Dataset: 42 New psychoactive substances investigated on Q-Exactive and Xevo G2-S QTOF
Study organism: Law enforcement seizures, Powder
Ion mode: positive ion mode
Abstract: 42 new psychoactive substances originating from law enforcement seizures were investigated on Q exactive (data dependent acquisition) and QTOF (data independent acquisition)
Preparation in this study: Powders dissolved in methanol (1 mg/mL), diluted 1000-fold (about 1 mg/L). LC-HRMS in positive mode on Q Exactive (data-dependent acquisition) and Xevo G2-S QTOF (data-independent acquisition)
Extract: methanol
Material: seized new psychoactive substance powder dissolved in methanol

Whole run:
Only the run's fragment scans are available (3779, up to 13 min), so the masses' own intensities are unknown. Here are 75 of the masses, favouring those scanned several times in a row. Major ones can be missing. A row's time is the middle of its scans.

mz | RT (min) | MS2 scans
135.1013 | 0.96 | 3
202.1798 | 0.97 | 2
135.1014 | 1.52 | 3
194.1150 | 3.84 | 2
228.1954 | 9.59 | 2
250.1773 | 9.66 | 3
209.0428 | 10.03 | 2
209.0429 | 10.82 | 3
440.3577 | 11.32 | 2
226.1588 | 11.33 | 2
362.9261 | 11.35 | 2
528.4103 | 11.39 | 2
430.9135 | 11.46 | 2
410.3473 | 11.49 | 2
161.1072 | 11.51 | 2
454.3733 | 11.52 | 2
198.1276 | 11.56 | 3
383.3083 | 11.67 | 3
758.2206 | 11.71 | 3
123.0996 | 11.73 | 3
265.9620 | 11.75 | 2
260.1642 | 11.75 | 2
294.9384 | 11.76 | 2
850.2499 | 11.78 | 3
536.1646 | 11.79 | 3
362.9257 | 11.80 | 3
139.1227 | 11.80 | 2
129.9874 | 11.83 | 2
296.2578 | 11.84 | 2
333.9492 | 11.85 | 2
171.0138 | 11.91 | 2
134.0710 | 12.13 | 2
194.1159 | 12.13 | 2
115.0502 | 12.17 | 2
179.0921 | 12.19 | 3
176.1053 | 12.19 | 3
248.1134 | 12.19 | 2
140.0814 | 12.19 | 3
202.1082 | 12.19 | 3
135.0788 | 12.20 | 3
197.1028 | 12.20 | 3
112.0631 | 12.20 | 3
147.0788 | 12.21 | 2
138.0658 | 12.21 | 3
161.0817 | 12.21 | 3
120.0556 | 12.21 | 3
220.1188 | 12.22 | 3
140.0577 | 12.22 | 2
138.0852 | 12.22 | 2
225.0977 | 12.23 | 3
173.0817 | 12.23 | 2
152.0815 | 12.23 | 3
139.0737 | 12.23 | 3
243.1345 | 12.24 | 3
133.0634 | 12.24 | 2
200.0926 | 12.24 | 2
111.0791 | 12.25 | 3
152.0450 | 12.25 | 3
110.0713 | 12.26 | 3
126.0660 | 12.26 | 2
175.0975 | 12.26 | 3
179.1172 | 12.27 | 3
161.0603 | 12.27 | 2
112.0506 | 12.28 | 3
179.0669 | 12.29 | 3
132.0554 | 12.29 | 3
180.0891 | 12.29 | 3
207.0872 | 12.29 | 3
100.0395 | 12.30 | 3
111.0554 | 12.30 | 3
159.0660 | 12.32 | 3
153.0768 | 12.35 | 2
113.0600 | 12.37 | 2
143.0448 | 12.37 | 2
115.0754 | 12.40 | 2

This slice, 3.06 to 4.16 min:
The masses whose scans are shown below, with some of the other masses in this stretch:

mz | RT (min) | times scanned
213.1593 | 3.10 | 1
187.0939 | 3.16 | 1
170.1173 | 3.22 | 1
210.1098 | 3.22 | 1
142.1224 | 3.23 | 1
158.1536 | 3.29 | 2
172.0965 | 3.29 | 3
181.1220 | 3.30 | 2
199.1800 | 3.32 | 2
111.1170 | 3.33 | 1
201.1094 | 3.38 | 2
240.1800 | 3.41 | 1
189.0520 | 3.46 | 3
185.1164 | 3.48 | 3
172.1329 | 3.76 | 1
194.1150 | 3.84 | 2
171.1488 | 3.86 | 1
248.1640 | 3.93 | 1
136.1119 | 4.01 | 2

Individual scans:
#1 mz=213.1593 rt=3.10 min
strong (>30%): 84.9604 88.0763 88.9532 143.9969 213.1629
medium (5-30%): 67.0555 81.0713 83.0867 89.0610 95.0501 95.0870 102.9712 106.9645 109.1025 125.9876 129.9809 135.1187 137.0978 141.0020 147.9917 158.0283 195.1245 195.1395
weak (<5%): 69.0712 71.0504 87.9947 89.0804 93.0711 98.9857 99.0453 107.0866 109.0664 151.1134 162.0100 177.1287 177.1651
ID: Ion formula probably C11H21N2O2+. This spectrum alone may not be enough to confirm it. Much of the strong signal is not assigned to this ion.

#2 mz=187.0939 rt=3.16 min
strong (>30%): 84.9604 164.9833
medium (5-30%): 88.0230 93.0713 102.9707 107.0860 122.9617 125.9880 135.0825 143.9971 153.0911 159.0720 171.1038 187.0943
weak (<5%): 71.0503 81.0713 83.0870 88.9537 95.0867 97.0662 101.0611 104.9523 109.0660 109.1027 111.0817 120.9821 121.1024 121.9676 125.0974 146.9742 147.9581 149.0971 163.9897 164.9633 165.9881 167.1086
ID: Formula: undetermined. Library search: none.

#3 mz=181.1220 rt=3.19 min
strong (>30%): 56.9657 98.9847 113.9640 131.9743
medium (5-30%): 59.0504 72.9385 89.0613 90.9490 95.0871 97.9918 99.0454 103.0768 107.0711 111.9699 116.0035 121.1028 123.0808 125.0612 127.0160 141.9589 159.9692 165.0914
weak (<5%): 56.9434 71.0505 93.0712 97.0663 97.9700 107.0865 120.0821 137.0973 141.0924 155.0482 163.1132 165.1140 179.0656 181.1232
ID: C11H17O2+; most likely C11H16O2 as [M+H]+. No structure assigned. Much of the strong signal is not assigned to this ion.

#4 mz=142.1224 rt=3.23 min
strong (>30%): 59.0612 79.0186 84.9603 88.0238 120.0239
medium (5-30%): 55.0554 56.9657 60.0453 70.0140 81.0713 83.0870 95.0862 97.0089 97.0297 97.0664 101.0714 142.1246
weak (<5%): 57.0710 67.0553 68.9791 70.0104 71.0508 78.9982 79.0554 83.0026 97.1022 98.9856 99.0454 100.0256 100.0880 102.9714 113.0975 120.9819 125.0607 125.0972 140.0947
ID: C8H16NO+; most likely C8H15NO as [M+H]+. No structure assigned. Much of the strong signal is not assigned to this ion.

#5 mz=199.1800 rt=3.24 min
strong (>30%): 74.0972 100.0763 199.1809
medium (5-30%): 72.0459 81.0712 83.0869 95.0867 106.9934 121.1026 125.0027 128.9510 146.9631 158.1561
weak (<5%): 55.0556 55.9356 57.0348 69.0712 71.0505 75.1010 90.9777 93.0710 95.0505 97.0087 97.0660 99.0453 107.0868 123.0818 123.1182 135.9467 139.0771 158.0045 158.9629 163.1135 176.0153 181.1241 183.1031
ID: C11H23N2O+; most likely C11H22N2O as [M+H]+. No structure assigned. Confidence 0.90. Likely class: Organic carbonic acids and derivatives.
Annotated peaks:
  69.0712: C5H9+ loss of C6H14N2O
  72.0459: C3H6NO+ loss of C8H17N
  74.0972: C4H12N+ loss of C7H11NO
  81.0712: C6H9+ loss of C5H14N2O
  83.0869: C6H11+ loss of C5H12N2O
  93.0710: C7H9+
  95.0867: C7H11+ loss of C4H12N2O
  100.0763: C5H10NO+ loss of C6H13N
  107.0868: C8H11+
  121.1026: C9H13+
  158.1561: C9H20NO+ loss of C2H3N
  199.1809: C11H23N2O+ precursor
Chance of each structure for C11H22N2O [M+H]+:
  3-cyclohexyl-1,1-diethylurea, CCN(CC)C(=O)NC1CCCCC1, p=0.36
  not listed, p=0.64

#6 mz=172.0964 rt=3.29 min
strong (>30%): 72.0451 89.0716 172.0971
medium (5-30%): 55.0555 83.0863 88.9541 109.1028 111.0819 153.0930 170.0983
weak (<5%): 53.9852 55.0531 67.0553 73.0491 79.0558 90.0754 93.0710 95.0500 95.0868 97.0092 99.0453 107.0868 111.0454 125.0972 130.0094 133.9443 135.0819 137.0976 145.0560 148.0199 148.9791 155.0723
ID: Ion formula probably C8H14NO3+.

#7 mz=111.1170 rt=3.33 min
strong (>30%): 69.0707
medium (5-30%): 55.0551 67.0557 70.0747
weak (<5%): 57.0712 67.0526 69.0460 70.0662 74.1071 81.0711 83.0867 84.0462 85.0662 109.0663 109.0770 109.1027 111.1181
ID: Ion formula C8H15+; adduct and structure open. Confidence 1.00.
Annotated peaks:
  55.0551: C4H7+ loss of C4H8
  67.0557: C5H7+ loss of C3H8
  69.0707: C5H9+ loss of C3H6
  111.1181: C8H15+ precursor

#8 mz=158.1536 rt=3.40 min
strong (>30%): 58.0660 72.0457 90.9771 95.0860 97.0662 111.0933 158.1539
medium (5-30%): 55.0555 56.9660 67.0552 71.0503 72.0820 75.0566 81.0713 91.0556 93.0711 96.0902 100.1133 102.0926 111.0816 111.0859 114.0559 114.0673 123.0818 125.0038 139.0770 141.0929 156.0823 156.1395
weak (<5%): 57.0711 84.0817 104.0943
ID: C9H20NO+; most likely C9H19NO as [M+H]+. No structure assigned.

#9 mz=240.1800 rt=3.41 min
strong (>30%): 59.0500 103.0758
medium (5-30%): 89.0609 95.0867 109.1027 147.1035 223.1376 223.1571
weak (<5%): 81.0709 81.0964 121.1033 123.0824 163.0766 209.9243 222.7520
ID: Best structure, with high confidence: Tetraglyme, COCCOCCOCCOCCOC (C10H22O5, [M+NH4]+). Confidence 0.92. Likely class: Organooxygen compounds. This scan alone may not settle the call.
Annotated peaks:
  59.0500: C3H7O+
  81.0709: C6H9+
  89.0609: C4H9O2+
  95.0867: C7H11+
  103.0758: C5H11O2+
  109.1027: C8H13+
  123.0824: C8H11O+
  147.1035: C7H15O3+
Chance of each structure for C10H22O5 [M+NH4]+:
  Tetraglyme, COCCOCCOCCOCCOC, p=0.92
  not listed, p=0.08

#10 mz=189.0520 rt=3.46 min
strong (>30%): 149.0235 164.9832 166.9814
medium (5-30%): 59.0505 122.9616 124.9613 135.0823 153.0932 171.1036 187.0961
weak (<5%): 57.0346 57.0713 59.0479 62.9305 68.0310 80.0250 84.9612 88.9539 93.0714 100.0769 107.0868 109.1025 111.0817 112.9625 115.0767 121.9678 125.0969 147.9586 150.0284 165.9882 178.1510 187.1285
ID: Fragments with one fitting formula: 59.0505 C3H7O+. Formula: undetermined. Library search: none.

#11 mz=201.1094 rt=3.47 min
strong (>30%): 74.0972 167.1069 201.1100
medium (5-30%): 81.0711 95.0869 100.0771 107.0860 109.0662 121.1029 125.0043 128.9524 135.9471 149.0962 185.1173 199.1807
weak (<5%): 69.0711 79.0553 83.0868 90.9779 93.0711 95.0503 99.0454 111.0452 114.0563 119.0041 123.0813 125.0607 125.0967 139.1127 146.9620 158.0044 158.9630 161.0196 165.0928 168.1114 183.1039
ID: Ion formula probably C8H18NaO4+. Another ion of the same compound would help confirm this. Much of the strong signal is not assigned to this ion.

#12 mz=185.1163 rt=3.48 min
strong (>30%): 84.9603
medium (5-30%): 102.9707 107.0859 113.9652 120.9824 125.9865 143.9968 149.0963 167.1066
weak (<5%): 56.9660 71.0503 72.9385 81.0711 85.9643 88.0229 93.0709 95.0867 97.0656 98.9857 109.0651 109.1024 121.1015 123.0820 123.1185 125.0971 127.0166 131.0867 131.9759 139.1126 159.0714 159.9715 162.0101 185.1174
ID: Ion formula probably C10H17O3+. Another ion of the same compound would help confirm this. Much of the strong signal is not assigned to this ion.

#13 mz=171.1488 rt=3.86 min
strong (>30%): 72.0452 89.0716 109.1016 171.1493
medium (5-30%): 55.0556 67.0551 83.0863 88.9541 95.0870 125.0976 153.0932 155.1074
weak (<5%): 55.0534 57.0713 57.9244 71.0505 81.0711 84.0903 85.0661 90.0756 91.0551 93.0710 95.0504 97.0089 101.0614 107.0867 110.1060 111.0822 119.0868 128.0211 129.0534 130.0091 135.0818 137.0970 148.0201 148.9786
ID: C9H19N2O+; most likely C9H18N2O as [M+H]+. No structure assigned. Confidence 0.95.
Annotated peaks:
  55.0556: C4H7+ loss of C5H12N2O
  67.0551: C5H7+ loss of C4H12N2O
  72.0452: C3H6NO+ loss of C6H13N
  83.0863: C6H11+ loss of C3H8N2O
  89.0716: C3H9N2O+ loss of C6H10
  95.0870: C7H11+ loss of C2H8N2O
  109.1016: C8H13+ loss of CH6N2O
  111.0822: C7H11O+ loss of C2H8N2
  125.0976: C8H13O+ loss of CH6N2
  171.1493: C9H19N2O+ precursor

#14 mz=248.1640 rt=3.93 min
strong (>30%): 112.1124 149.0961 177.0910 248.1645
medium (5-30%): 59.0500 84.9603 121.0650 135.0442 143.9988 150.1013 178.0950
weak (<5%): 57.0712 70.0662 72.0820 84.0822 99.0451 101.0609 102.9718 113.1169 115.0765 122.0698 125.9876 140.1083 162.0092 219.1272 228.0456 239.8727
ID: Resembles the [M+H]+ spectrum of alpha-PBP (CCC(C(=O)c1ccccc1)N1CCCC1, m/z 218.1539); the precursor differs by +CH2O. Likely C15H21NO2, observed as [M+H]+. The scaffold is a hypothesis.
Annotated peaks:
  70.0662: C4H8N+ loss of C11H14O2
  72.0820: C4H10N+ loss of C11H12O2
  84.0822: C5H10N+ loss of C10H12O2
  112.1124: C7H14N+ loss of C8H8O2
  121.0650: C8H9O+ loss of C7H13NO
  135.0442: C8H7O2+ loss of C7H15N
  140.1083: C8H14NO+ loss of C7H8O
  149.0961: C10H13O+ loss of C5H9NO
  177.0910: C11H13O2+ loss of C4H9N
  248.1645: C15H22NO2+ precursor

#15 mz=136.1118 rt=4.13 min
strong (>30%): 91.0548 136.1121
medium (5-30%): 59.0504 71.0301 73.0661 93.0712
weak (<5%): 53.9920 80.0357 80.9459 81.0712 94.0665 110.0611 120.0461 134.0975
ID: Ion formula C9H14N+; adduct and structure open. Confidence 1.00. Likely class: Benzene and substituted derivatives.
Annotated peaks:
  81.0712: C6H9+ loss of C3H5N
  91.0548: C7H7+ loss of C2H7N
  93.0712: C7H9+ loss of C2H5N
  94.0665: C6H8N+ loss of C3H6
  136.1121: C9H14N+ precursor

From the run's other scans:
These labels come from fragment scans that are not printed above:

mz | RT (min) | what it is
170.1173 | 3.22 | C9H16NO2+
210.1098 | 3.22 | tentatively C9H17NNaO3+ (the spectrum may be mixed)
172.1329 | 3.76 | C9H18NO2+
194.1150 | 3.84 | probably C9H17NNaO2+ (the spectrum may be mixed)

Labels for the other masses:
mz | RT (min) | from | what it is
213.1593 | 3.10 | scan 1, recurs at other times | tentatively C11H21N2O2+ (the spectrum may be mixed) (perhaps background, or a peak's tail)
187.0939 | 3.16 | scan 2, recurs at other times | unlabelled (perhaps background, or a peak's tail)
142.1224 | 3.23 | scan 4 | probably C8H15NO [M+H]+ (the spectrum may be mixed)
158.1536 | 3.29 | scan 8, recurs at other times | probably C9H19NO [M+H]+ (perhaps background, or a peak's tail)
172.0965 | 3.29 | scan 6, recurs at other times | tentatively C8H14NO3+ (perhaps background, or a peak's tail)
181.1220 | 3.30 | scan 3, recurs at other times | probably C11H16O2 [M+H]+ (the spectrum may be mixed) (perhaps background, or a peak's tail)
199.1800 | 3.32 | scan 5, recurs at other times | probably C11H22N2O [M+H]+ (perhaps background, or a peak's tail)
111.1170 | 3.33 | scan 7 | C8H15+
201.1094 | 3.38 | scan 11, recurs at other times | tentatively C8H18NaO4+ (the spectrum may be mixed) (perhaps background, or a peak's tail)
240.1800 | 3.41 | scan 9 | likely Tetraglyme, C10H22O5 [M+NH4]+, usually a lab contaminant
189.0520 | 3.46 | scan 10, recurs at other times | unlabelled (perhaps background, or a peak's tail)
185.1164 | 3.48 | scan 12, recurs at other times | tentatively C10H17O3+ (the spectrum may be mixed) (perhaps background, or a peak's tail)
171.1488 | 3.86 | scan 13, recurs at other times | probably C9H18N2O [M+H]+ (perhaps background, or a peak's tail)
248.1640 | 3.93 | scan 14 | probably C15H21NO2 [M+H]+
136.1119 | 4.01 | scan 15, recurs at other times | C9H14N+ (perhaps background, or a peak's tail)